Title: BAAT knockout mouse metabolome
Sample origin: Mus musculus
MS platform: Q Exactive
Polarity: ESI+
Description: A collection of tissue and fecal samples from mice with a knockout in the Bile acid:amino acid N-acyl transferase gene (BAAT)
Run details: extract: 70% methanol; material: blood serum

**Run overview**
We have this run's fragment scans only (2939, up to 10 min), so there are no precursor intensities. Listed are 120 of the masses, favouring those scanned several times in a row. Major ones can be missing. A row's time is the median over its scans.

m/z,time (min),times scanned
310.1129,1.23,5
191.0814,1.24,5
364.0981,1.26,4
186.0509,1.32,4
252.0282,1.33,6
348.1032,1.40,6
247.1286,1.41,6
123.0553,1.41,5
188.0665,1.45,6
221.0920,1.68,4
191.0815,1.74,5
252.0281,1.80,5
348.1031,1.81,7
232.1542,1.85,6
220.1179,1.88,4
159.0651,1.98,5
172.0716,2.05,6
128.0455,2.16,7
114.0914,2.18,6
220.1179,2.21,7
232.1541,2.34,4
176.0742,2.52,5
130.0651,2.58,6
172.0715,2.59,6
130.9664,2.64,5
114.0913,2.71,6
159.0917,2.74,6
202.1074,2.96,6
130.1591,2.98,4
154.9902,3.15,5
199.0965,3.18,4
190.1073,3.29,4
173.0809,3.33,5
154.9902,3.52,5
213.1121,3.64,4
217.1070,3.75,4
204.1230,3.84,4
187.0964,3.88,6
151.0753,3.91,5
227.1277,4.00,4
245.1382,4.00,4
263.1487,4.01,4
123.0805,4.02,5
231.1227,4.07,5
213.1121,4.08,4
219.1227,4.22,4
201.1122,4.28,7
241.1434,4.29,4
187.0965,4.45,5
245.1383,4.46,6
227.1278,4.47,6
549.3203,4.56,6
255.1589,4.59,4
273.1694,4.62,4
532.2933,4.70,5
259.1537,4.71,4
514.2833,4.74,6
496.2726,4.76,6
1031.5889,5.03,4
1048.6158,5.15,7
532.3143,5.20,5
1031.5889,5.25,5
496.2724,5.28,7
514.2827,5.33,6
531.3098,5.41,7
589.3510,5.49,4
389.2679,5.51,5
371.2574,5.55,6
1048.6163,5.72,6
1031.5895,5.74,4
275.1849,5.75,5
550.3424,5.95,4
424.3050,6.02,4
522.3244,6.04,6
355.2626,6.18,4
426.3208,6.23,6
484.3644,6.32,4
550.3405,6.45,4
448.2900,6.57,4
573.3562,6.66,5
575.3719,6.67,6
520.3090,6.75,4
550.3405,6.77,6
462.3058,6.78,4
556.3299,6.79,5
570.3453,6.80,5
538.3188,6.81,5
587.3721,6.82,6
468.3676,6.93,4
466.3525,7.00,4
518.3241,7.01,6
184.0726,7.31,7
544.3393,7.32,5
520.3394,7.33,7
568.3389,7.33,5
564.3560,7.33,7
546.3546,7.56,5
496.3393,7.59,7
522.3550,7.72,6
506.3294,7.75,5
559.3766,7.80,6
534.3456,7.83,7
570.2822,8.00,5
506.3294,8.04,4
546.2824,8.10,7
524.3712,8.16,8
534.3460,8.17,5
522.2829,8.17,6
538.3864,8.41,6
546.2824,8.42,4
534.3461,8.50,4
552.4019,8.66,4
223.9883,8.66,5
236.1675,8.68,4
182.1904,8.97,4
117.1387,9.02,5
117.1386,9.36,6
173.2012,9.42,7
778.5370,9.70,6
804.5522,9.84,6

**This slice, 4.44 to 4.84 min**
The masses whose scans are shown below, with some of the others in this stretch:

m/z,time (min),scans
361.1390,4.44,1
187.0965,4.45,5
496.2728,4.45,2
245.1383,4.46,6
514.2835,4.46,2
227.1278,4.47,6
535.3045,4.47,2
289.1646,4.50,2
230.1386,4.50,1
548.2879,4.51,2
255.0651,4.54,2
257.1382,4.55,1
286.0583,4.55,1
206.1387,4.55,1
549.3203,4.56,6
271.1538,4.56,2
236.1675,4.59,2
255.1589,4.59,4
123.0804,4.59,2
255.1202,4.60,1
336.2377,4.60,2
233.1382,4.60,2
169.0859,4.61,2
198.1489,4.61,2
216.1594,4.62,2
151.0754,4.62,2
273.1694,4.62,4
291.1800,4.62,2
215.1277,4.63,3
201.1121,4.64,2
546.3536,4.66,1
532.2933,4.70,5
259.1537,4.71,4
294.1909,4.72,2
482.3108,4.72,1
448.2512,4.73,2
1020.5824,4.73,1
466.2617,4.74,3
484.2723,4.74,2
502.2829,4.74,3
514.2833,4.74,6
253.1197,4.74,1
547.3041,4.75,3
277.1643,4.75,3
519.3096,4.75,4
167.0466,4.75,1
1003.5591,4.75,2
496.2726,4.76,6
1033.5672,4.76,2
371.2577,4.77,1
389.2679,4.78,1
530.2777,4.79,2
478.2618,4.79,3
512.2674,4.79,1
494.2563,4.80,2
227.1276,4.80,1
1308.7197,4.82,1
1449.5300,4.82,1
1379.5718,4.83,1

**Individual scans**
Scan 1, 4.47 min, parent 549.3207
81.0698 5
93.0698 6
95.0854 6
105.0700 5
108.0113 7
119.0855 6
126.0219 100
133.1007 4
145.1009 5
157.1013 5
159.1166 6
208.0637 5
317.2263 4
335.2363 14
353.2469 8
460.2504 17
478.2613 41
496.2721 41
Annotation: Ion C26H49N2O8S+, likely [M+NH4]+ of C26H45NO8S; structure open. Confidence 0.85.
Peak assignments:
496.2721 = C26H42NO6S+
478.2613 = C26H40NO5S+
460.2504 = C26H38NO4S+
317.2263 = C16H33N2O2S+
208.0637 = C7H14NO4S+
159.1166 = C12H15+
157.1013 = C12H13+
145.1009 = C11H13+
133.1007 = C10H13+
126.0219 = C2H8NO3S+
119.0855 = C9H11+
108.0113 = C2H6NO2S+
105.0700 = C8H9+
95.0854 = C7H11+
93.0698 = C7H9+
81.0698 = C6H9+
Possible structures for C26H45NO8S [M+NH4]+ (probability):
7% CC(CCC(=O)NCCS(=O)(=O)O)C1CCC2(O)C3C(O)CC4CC(O)CC(O)C4(C)C3CCC12C
4% CC(CCC(=O)NCCS(=O)(=O)O)C1CCC2C3C(O)CC4C(O)C(O)CCC4(C)C3CC(O)C12C
89% something else

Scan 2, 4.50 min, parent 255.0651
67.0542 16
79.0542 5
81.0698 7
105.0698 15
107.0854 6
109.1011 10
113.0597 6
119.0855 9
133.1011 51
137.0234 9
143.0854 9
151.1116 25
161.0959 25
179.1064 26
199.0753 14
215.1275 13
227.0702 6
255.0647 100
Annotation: Composition C15H11O4+; not identified further. A better scan would help confirm this.

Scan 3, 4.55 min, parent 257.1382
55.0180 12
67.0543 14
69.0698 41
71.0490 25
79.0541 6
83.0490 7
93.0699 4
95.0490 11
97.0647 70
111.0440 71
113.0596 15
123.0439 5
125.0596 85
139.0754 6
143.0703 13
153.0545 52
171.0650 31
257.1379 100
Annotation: Composition C13H21O5+; not identified further. Confidence 0.96.
Peak assignments:
257.1379 = C13H21O5+ (precursor)
171.0650 = C8H11O4+
153.0545 = C8H9O3+
143.0703 = C7H11O3+
139.0754 = C8H11O2+
125.0596 = C7H9O2+
123.0439 = C7H7O2+
113.0596 = C6H9O2+
111.0440 = C6H7O2+
97.0647 = C6H9O+
95.0490 = C6H7O+
93.0699 = C7H9+
83.0490 = C5H7O+
79.0541 = C6H7+
71.0490 = C4H7O+
69.0698 = C5H9+
67.0543 = C5H7+
55.0180 = C3H3O+

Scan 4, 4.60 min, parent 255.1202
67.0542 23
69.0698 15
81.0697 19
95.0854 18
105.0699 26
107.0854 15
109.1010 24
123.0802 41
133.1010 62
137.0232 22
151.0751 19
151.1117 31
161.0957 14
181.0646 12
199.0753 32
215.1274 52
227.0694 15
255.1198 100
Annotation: Tentatively 8-(3-hydroxypropoxy)-8-oxooctanoic acid, O=C(O)CCCCCCC(=O)OCCCO or a related isomer (C11H20O5, [M+Na]+). This ion alone may not settle the call. Confidence 0.51.
Peak assignments:
255.1198 = C11H20NaO5+ (precursor)
215.1274 = C11H19O4+
161.0957 = C11H13O+
151.1117 = C10H15O+
151.0751 = C9H11O2+
133.1010 = C10H13+
123.0802 = C8H11O+
109.1010 = C8H13+
107.0854 = C8H11+
105.0699 = C8H9+
95.0854 = C7H11+
81.0697 = C6H9+
69.0698 = C5H9+
67.0542 = C5H7+

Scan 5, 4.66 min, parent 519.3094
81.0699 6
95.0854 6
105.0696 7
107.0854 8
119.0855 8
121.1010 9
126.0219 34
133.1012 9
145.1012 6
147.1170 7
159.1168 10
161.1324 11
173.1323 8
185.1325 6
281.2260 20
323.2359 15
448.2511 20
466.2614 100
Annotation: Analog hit: Taurochenodeoxycholic acid | CC(CCC(=O)NCCS(=O)(=O)O)C1CCC2C3C(O)CC4CC(O)CCC4(C)C3CCC12C | [M+NH4]+ | delta +1.9793 | +O -CH2. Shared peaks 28, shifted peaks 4. That gives C25H43NO7S ([M+NH4]+). Treat the relationship as a lead only.
Peak assignments:
466.2614 = C25H40NO5S+
185.1325 = C14H17+
161.1324 = C12H17+
159.1168 = C12H15+
147.1170 = C11H15+
145.1012 = C11H13+
133.1012 = C10H13+
126.0219 = C2H8NO3S+
121.1010 = C9H13+
119.0855 = C9H11+
107.0854 = C8H11+
105.0696 = C8H9+
95.0854 = C7H11+
81.0699 = C6H9+

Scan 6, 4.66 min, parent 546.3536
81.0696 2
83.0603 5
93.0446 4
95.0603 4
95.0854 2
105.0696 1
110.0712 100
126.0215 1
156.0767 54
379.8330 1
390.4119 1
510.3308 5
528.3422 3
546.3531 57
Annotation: Ion C30H48N3O6+, likely [M+H]+ of C30H47N3O6; structure open. Confidence 1.00.
Peak assignments:
546.3531 = C30H48N3O6+ (precursor)
510.3308 = C30H44N3O4+
156.0767 = C6H10N3O2+
110.0712 = C5H8N3+
95.0603 = C5H7N2+
93.0446 = C5H5N2+
83.0603 = C4H7N2+
Possible structures for C30H47N3O6 [M+H]+ (probability):
14% His-CA, CC(CCC(=O)NC(Cc1cnc[nH]1)C(=O)O)C1CCC2C3C(O)CC4CC(O)CCC4(C)C3CC(O)C12C
8% His-bMCA, CC(CCC(=O)NC(Cc1cnc[nH]1)C(=O)O)C1CCC2C3C(O)C(O)C4CC(O)CCC4(C)C3CCC12C (in silico)
78% something else

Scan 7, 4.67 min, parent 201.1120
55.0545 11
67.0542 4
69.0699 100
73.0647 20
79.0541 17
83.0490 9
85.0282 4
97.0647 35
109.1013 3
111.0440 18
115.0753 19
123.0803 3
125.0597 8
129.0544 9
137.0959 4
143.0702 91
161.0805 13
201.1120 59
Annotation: Composition C10H17O4+; not identified further. Confidence 1.00.
Peak assignments:
201.1120 = C10H17O4+ (precursor)
161.0805 = C7H13O4+
143.0702 = C7H11O3+
129.0544 = C6H9O3+
125.0597 = C7H9O2+
115.0753 = C6H11O2+
111.0440 = C6H7O2+
97.0647 = C6H9O+
83.0490 = C5H7O+
79.0541 = C6H7+
73.0647 = C4H9O+
69.0699 = C5H9+
55.0545 = C4H7+

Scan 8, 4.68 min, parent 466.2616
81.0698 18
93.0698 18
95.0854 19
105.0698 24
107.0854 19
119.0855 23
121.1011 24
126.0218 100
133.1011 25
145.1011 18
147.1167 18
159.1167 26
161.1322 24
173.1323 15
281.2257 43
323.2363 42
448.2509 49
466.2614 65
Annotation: Appears at about the same time as scan 5, and the two masses fit one molecule, C25H43NO7S, as [M+NH4]+ there and [M+H-2H2O]+ here. The ion is then C25H40NO5S+.
Peak assignments:
466.2614 = C25H40NO5S+ (precursor)
448.2509 = C25H38NO4S+
323.2363 = C23H31O+
281.2257 = C21H29+
173.1323 = C13H17+
161.1322 = C12H17+
159.1167 = C12H15+
147.1167 = C11H15+
145.1011 = C11H13+
133.1011 = C10H13+
126.0218 = C2H8NO3S+
121.1011 = C9H13+
119.0855 = C9H11+
107.0854 = C8H11+
105.0698 = C8H9+
95.0854 = C7H11+
93.0698 = C7H9+
81.0698 = C6H9+

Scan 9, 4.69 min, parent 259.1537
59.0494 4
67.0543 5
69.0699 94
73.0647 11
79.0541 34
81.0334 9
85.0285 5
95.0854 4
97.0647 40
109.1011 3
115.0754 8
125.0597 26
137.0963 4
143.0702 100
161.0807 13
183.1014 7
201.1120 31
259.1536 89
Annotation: Composition C13H23O5+; not identified further. Confidence 0.96.
Peak assignments:
259.1536 = C13H23O5+ (precursor)
201.1120 = C10H17O4+
183.1014 = C10H15O3+
161.0807 = C7H13O4+
143.0702 = C7H11O3+
125.0597 = C7H9O2+
115.0754 = C6H11O2+
97.0647 = C6H9O+
85.0285 = C4H5O2+
81.0334 = C5H5O+
79.0541 = C6H7+
73.0647 = C4H9O+
69.0699 = C5H9+
67.0543 = C5H7+

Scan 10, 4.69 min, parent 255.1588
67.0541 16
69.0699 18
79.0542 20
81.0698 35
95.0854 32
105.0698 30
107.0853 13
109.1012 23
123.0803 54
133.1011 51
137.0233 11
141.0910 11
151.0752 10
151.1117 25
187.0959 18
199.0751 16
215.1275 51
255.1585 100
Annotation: Composition C14H23O4+; not identified further. Confidence 0.97.
Peak assignments:
255.1585 = C14H23O4+ (precursor)
215.1275 = C11H19O4+
187.0959 = C9H15O4+
151.1117 = C10H15O+
151.0752 = C9H11O2+
141.0910 = C8H13O2+
137.0233 = C7H5O3+
133.1011 = C10H13+
123.0803 = C8H11O+
109.1012 = C8H13+
107.0853 = C8H11+
105.0698 = C8H9+
95.0854 = C7H11+
81.0698 = C6H9+
79.0542 = C6H7+
69.0699 = C5H9+
67.0541 = C5H7+

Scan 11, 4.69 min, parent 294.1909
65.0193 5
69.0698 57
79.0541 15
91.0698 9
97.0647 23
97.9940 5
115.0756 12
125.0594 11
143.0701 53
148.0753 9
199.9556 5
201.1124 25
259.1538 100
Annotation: Ion formula probably C13H28NO6+. Confidence 0.78.
Peak assignments:
259.1538 = C13H23O5+
201.1124 = C10H17O4+
148.0753 = C9H10NO+
143.0701 = C7H11O3+
125.0594 = C7H9O2+
115.0756 = C6H11O2+
97.0647 = C6H9O+
79.0541 = C6H7+
69.0698 = C5H9+

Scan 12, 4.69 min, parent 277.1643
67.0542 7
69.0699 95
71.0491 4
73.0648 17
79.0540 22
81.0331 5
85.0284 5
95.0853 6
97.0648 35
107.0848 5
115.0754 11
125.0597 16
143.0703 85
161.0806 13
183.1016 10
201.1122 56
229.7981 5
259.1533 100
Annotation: Ion C13H25O6+, likely [M+H]+ of C13H24O6; structure open. Confidence 0.99.
Peak assignments:
259.1533 = C13H23O5+
201.1122 = C10H17O4+
183.1016 = C10H15O3+
161.0806 = C7H13O4+
143.0703 = C7H11O3+
125.0597 = C7H9O2+
115.0754 = C6H11O2+
107.0848 = C8H11+
97.0648 = C6H9O+
95.0853 = C7H11+
85.0284 = C4H5O2+
81.0331 = C5H5O+
79.0540 = C6H7+
73.0648 = C4H9O+
69.0699 = C5H9+
67.0542 = C5H7+
Possible structures for C13H24O6 [M+H]+ (probability):
17% O=C(CCCCCC(=O)OCCCO)OCCCO (in silico)
15% bis(2-hydroxypropyl) heptanedioate, CC(O)COC(=O)CCCCCC(=O)OCC(C)O
68% something else

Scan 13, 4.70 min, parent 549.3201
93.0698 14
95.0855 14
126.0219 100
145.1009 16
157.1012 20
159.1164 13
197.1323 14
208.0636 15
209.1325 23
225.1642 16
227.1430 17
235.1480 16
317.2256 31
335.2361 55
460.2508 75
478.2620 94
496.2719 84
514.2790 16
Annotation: Level 3: related to the [M+NH4]+ ion of a known compound, CC(CCC(=O)O)C1CCC2C3C(O)CC4CC(NCCS(=O)(=O)O)CCC4(C)C3CC(O)C12C, with +O (+15.9949 Da). 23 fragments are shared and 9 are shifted. That gives C26H45NO8S ([M+NH4]+). The scaffold is a hypothesis.
Peak assignments:
496.2719 = C26H42NO6S+
478.2620 = C26H40NO5S+
460.2508 = C26H38NO4S+
227.1430 = C16H19O+
225.1642 = C17H21+
159.1164 = C12H15+
157.1012 = C12H13+
145.1009 = C11H13+
126.0219 = C2H8NO3S+
95.0855 = C7H11+
93.0698 = C7H9+

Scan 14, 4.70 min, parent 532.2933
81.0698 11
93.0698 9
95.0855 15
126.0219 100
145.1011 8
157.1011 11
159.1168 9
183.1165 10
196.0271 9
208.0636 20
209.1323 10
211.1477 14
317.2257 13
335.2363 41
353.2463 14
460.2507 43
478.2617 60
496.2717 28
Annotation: Ion C26H46NO8S+, likely [M+H]+ of C26H45NO8S; structure open. Confidence 0.98.
Peak assignments:
496.2717 = C26H42NO6S+
478.2617 = C26H40NO5S+
460.2507 = C26H38NO4S+
353.2463 = C24H33O2+
335.2363 = C24H31O+
317.2257 = C24H29+
211.1477 = C16H19+
209.1323 = C16H17+
208.0636 = C7H14NO4S+
196.0271 = C5H10NO5S+
183.1165 = C14H15+
159.1168 = C12H15+
157.1011 = C12H13+
145.1011 = C11H13+
126.0219 = C2H8NO3S+
95.0855 = C7H11+
93.0698 = C7H9+
81.0698 = C6H9+
Possible structures for C26H45NO8S [M+H]+ (probability):
9% CC(CCC(=O)NCCS(=O)(=O)O)C1CCC2C3C(O)CC4C(O)C(O)CCC4(C)C3CC(O)C12C
5% CC(CCC(=O)NCCS(=O)(=O)O)C1CCC2(O)C3C(O)CC4CC(O)CC(O)C4(C)C3CCC12C
5% CC(CC(O)C(=O)NCCS(=O)(=O)O)C1CC(O)C2C3C(O)CC4CC(O)CCC4(C)C3CCC12C
3% CC(CCC(=O)NCCS(=O)(=O)O)C1CCC2C3C(O)C(O)C4CC(O)CCC4(C)C3CC(O)C12C (in silico)
78% something else

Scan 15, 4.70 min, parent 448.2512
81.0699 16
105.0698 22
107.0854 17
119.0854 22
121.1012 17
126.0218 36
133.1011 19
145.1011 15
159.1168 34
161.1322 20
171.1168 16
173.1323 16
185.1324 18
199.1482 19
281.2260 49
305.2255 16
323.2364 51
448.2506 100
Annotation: Composition C25H38NO4S+; not identified further. Confidence 0.99.
Peak assignments:
448.2506 = C25H38NO4S+ (precursor)
323.2364 = C23H31O+
305.2255 = C23H29+
281.2260 = C21H29+
199.1482 = C15H19+
185.1324 = C14H17+
173.1323 = C13H17+
171.1168 = C13H15+
161.1322 = C12H17+
159.1168 = C12H15+
145.1011 = C11H13+
133.1011 = C10H13+
126.0218 = C2H8NO3S+
121.1012 = C9H13+
119.0854 = C9H11+
107.0854 = C8H11+
105.0698 = C8H9+
81.0699 = C6H9+

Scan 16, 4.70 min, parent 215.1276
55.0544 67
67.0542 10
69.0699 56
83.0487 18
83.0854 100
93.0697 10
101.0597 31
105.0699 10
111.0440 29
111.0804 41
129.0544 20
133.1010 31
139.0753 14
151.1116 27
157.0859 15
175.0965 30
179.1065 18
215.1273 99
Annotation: Elutes with scan 4, and together they fit one molecule, C11H20O5, as [M+Na]+ there and [M+H-H2O]+ here. So this ion is probably C11H19O4+.
Peak assignments:
215.1273 = C11H19O4+ (precursor)
179.1065 = C11H15O2+
175.0965 = C8H15O4+
157.0859 = C8H13O3+
151.1116 = C10H15O+
139.0753 = C8H11O2+
133.1010 = C10H13+
129.0544 = C6H9O3+
111.0804 = C7H11O+
111.0440 = C6H7O2+
105.0699 = C8H9+
101.0597 = C5H9O2+
93.0697 = C7H9+
83.0854 = C6H11+
83.0487 = C5H7O+
69.0699 = C5H9+
67.0542 = C5H7+
55.0544 = C4H7+

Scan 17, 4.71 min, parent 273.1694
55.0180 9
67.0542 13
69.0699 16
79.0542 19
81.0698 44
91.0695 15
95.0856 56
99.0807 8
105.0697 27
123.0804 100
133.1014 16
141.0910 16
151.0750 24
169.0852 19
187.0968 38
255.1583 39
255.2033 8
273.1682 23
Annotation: Composition C14H25O5+; not identified further. Confidence 0.99.
Peak assignments:
273.1682 = C14H25O5+ (precursor)
255.1583 = C14H23O4+
187.0968 = C9H15O4+
169.0852 = C9H13O3+
141.0910 = C8H13O2+
133.1014 = C10H13+
123.0804 = C8H11O+
105.0697 = C8H9+
99.0807 = C6H11O+
95.0856 = C7H11+
81.0698 = C6H9+
79.0542 = C6H7+
69.0699 = C5H9+
67.0542 = C5H7+
55.0180 = C3H3O+

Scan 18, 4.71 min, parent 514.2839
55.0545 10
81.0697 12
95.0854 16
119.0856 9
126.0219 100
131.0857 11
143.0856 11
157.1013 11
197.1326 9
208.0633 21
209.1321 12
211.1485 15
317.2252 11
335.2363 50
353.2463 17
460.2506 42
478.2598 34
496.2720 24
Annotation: Comes out with scan 14, and the two masses fit one molecule, C26H45NO8S, as [M+H]+ there and [M+H-H2O]+ here. So this ion is probably C26H44NO7S+.
Peak assignments:
496.2720 = C26H42NO6S+
460.2506 = C26H38NO4S+
353.2463 = C24H33O2+
335.2363 = C24H31O+
317.2252 = C24H29+
211.1485 = C16H19+
209.1321 = C16H17+
208.0633 = C7H14NO4S+
197.1326 = C15H17+
157.1013 = C12H13+
143.0856 = C11H11+
131.0857 = C10H11+
126.0219 = C2H8NO3S+
119.0856 = C9H11+
95.0854 = C7H11+
81.0697 = C6H9+
55.0545 = C4H7+

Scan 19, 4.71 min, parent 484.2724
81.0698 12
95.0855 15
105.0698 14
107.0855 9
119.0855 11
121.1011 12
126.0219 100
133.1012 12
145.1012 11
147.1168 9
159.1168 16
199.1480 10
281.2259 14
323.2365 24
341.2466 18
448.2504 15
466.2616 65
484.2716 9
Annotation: Appears at about the same time as scan 5, and the two masses fit one molecule, C25H43NO7S, as [M+NH4]+ there and [M+H-H2O]+ here. So this ion is probably C25H42NO6S+.
Peak assignments:
484.2716 = C25H42NO6S+ (precursor)
466.2616 = C25H40NO5S+
448.2504 = C25H38NO4S+
341.2466 = C23H33O2+
323.2365 = C23H31O+
199.1480 = C15H19+
159.1168 = C12H15+
147.1168 = C11H15+
145.1012 = C11H13+
133.1012 = C10H13+
126.0219 = C2H8NO3S+
121.1011 = C9H13+
119.0855 = C9H11+
107.0855 = C8H11+
105.0698 = C8H9+
95.0855 = C7H11+
81.0698 = C6H9+

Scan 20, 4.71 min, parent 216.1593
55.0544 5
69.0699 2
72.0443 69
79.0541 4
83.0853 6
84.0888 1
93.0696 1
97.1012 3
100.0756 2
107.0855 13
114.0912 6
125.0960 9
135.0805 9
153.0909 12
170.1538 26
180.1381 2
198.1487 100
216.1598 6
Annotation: Ion C11H22NO3+, likely [M+H]+ of C11H21NO3; structure open. Confidence 1.00. Class: Fatty Acyls.
Peak assignments:
216.1598 = C11H22NO3+ (precursor)
198.1487 = C11H20NO2+
170.1538 = C10H20NO+
153.0909 = C9H13O2+
135.0805 = C9H11O+
125.0960 = C8H13O+
114.0912 = C6H12NO+
107.0855 = C8H11+
83.0853 = C6H11+
79.0541 = C6H7+
72.0443 = C3H6NO+
55.0544 = C4H7+
Possible structures for C11H21NO3 [M+H]+ (probability):
22% CN(C)C(=O)CCCCCCCC(=O)O (in silico)
78% something else

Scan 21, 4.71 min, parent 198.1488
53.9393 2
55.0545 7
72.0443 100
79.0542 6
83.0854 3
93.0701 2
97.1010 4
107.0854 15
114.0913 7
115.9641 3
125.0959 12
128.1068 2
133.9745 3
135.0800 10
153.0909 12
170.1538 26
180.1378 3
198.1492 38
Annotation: Elutes with scan 20, and together they fit one molecule, C11H21NO3, as [M+H]+ there and [M+H-H2O]+ here. So this ion is probably C11H20NO2+.
Peak assignments:
198.1492 = C11H20NO2+ (precursor)
170.1538 = C10H20NO+
153.0909 = C9H13O2+
135.0800 = C9H11O+
125.0959 = C8H13O+
114.0913 = C6H12NO+
107.0854 = C8H11+
79.0542 = C6H7+
72.0443 = C3H6NO+
55.0545 = C4H7+

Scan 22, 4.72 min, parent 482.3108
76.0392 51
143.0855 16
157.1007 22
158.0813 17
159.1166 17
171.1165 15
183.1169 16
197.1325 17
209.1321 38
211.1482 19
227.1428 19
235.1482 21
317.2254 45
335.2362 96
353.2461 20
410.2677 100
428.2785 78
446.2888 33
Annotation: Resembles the [M+H]+ spectrum of glycocholic acid (CC(CCC(=O)NCC(=O)O)C1CCC2C3C(O)CC4CC(O)CCC4(C)C3CC(O)C12C, m/z 466.3163); the precursor differs by +O. 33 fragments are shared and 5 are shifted. That gives C26H43NO7 ([M+H]+). The scaffold is a hypothesis.
Peak assignments:
446.2888 = C26H40NO5+
428.2785 = C26H38NO4+
353.2461 = C24H33O2+
335.2362 = C24H31O+
227.1428 = C16H19O+
211.1482 = C16H19+
209.1321 = C16H17+
197.1325 = C15H17+
183.1169 = C14H15+
171.1165 = C13H15+
159.1166 = C12H15+
158.0813 = C7H12NO3+
157.1007 = C12H13+
143.0855 = C11H11+
76.0392 = C2H6NO2+

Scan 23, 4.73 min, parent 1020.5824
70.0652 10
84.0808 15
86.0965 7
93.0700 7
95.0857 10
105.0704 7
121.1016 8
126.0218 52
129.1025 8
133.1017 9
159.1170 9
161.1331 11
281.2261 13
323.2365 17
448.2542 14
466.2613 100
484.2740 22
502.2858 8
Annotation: Appears at about the same time as scan 5, and the two masses fit one molecule, C25H43NO7S, as [M+NH4]+ there and [2M+NH4]+ here. The ion is then C50H90N3O14S2+.
Peak assignments:
281.2261 = C21H29+
161.1331 = C12H17+
159.1170 = C12H15+
133.1017 = C10H13+
129.1025 = C6H13N2O+
126.0218 = C2H8NO3S+
121.1016 = C9H13+
105.0704 = C8H9+
95.0857 = C7H11+
93.0700 = C7H9+
86.0965 = C5H12N+
84.0808 = C5H10N+
70.0652 = C4H8N+

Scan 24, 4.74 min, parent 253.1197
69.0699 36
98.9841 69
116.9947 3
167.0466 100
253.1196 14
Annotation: Ion formula probably C10H22O5P+. Confidence 0.71. Class: Organic phosphoric acids and derivatives.
Peak assignments:
253.1196 = C10H22O5P+ (precursor)
167.0466 = C5H12O4P+
98.9841 = H4O4P+
69.0699 = C5H9+
Possible structures for C10H21O5P [M+H]+ (probability):
14% CC(C)(CO)COP1(=O)OCC(C)(C)CO1 (in silico)
7% CCC(OP1(=O)OCC(C)(C)CO1)C(C)O
79% something else

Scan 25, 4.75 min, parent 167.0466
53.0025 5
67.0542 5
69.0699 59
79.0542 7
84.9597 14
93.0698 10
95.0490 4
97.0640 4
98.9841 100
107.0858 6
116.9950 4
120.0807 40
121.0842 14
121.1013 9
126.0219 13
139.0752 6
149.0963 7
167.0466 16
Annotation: Precursor loses C5H8 to 98.9841, H3PO4 to 69.0699. Low-mass fragments fit 79.0542 C6H7+, 69.0699 C5H9+, 67.0542 C5H7+. No confident formula. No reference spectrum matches.

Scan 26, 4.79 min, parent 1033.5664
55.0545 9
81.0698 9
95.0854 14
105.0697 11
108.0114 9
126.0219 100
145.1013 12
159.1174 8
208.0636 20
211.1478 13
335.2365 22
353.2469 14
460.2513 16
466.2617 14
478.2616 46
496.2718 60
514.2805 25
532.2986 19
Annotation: Ion C50H78N10NaO12+, likely [2M+Na]+ of C25H39N5O6; structure open. This ion alone may not settle the call. Confidence 0.73.
Peak assignments:
353.2469 = C24H33O2+
335.2365 = C24H31O+
211.1478 = C16H19+
208.0636 = C13H8N2O+•
159.1174 = C12H15+
145.1013 = C11H13+
105.0697 = C8H9+
95.0854 = C7H11+
81.0698 = C6H9+
55.0545 = C4H7+

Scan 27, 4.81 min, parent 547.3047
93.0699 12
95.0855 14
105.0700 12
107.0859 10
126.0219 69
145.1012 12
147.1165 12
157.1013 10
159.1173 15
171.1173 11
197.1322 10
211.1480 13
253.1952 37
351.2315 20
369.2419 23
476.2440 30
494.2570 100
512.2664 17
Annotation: Ion C26H47N2O8S+, likely [M+NH4]+ of C26H43NO8S; structure open. Confidence 0.96. Class: Steroids and steroid derivatives.
Peak assignments:
512.2664 = C26H42NO7S+
494.2570 = C26H40NO6S+
476.2440 = C23H40O8S+•
253.1952 = C19H25+
211.1480 = C16H19+
197.1322 = C15H17+
171.1173 = C13H15+
159.1173 = C12H15+
157.1013 = C12H13+
147.1165 = C11H15+
145.1012 = C11H13+
126.0219 = C2H8NO3S+
107.0859 = C8H11+
105.0700 = C8H9+
95.0855 = C7H11+
93.0699 = C7H9+

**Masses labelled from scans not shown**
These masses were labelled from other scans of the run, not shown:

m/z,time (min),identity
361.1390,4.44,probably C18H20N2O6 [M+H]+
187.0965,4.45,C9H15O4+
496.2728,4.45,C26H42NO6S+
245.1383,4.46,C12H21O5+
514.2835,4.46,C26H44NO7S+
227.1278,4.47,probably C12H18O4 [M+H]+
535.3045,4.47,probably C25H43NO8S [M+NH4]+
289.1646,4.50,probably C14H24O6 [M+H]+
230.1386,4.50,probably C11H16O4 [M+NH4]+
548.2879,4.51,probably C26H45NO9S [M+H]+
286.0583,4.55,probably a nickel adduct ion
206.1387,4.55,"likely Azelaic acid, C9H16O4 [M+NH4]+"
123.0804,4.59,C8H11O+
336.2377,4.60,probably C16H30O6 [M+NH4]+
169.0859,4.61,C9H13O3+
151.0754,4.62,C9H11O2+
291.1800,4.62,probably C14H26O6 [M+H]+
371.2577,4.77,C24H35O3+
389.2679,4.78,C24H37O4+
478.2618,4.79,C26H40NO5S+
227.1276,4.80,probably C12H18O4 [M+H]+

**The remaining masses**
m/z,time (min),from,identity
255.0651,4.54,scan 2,probably C15H11O4+
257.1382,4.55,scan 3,C13H21O5+
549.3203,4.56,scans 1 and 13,probably C26H45NO8S [M+NH4]+
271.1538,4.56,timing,probably [M+H-H2O]+ of the molecule that gives 289.1646 (C14H24O6)
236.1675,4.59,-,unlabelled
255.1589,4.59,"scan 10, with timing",probably [M+H-2H2O]+ of the molecule that gives 291.1800 (C14H26O6)
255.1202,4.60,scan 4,"tentatively 8-(3-hydroxypropoxy)-8-oxooctanoic acid or an isomer, C11H20O5 [M+Na]+"
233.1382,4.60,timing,probably [M+H]+ of the molecule that gives 255.1202 (tentatively 8-(3-hydroxypropoxy)-8-oxooctanoic acid or an isomer)
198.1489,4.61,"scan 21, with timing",probably [M+H-H2O]+ of the molecule that gives 216.1594 (C11H21NO3)
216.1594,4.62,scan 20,probably C11H21NO3 [M+H]+
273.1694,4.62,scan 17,C14H25O5+
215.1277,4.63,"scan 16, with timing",probably [M+H-H2O]+ of the molecule that gives 255.1202 (tentatively 8-(3-hydroxypropoxy)-8-oxooctanoic acid or an isomer)
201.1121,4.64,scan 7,C10H17O4+
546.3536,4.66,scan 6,probably C30H47N3O6 [M+H]+
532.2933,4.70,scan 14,probably C26H45NO8S [M+H]+
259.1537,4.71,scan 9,C13H23O5+
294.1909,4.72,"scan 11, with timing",probably [M+NH4]+ of the molecule that gives 277.1643 (C13H24O6)
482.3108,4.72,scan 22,probably C26H43NO7 [M+H]+
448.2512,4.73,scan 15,C25H38NO4S+
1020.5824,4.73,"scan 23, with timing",probably [2M+NH4]+ of the molecule that gives 519.3096 (C25H43NO7S)
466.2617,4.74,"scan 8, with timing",probably [M+H-2H2O]+ of the molecule that gives 519.3096 (C25H43NO7S)
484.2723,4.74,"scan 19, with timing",probably [M+H-H2O]+ of the molecule that gives 519.3096 (C25H43NO7S)
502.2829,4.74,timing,probably [M+H]+ of the molecule that gives 519.3096 (C25H43NO7S)
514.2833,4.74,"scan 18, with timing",probably [M+H-H2O]+ of the molecule that gives 532.2933 (C26H45NO8S)
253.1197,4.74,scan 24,tentatively C10H22O5P+
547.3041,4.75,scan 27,probably C26H43NO8S [M+NH4]+
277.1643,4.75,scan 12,probably C13H24O6 [M+H]+
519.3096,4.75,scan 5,probably C25H43NO7S [M+NH4]+
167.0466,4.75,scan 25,unlabelled
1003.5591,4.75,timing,probably [2M+H]+ of the molecule that gives 519.3096 (C25H43NO7S)
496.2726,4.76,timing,probably [M+H-2H2O]+ of the molecule that gives 532.2933 (C26H45NO8S)
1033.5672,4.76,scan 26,probably C25H39N5O6 [2M+Na]+
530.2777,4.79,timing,probably [M+H]+ of the molecule that gives 547.3041 (C26H43NO8S)
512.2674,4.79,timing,probably [M+H-H2O]+ of the molecule that gives 547.3041 (C26H43NO8S)
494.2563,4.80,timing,probably [M+H-2H2O]+ of the molecule that gives 547.3041 (C26H43NO8S)
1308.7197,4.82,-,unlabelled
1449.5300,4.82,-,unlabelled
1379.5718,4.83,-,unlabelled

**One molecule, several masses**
- At 4.50 min, 2 masses probably come from one molecule, C14H24O6: 289.1646 [M+H]+ and 271.1538 [M+H-H2O]+.
- At 4.60 min, 3 masses probably come from one molecule, tentatively 8-(3-hydroxypropoxy)-8-oxooctanoic acid or an isomer (C11H20O5): 255.1202 [M+Na]+, 233.1382 [M+H]+ and 215.1277 [M+H-H2O]+.
- At 4.62 min, 2 masses probably come from one molecule, C11H21NO3: 216.1594 [M+H]+ and 198.1489 [M+H-H2O]+.
- At 4.62 min, 2 masses probably come from one molecule, C14H26O6: 291.1800 [M+H]+ and 255.1589 [M+H-2H2O]+.
- At 4.70 min, 3 masses probably come from one molecule, C26H45NO8S: 532.2933 [M+H]+, 514.2833 [M+H-H2O]+ and 496.2726 [M+H-2H2O]+.
- At 4.75 min, 4 masses probably come from one molecule, C26H43NO8S: 547.3041 [M+NH4]+, 530.2777 [M+H]+, 512.2674 [M+H-H2O]+ and 494.2563 [M+H-2H2O]+.
- At 4.75 min, 2 masses probably come from one molecule, C13H24O6: 277.1643 [M+H]+ and 294.1909 [M+NH4]+.
- At 4.75 min, 6 masses probably come from one molecule, C25H43NO7S: 519.3096 [M+NH4]+, 502.2829 [M+H]+, 484.2723 [M+H-H2O]+, 466.2617 [M+H-2H2O]+, 1003.5591 [2M+H]+ and 1020.5824 [2M+NH4]+.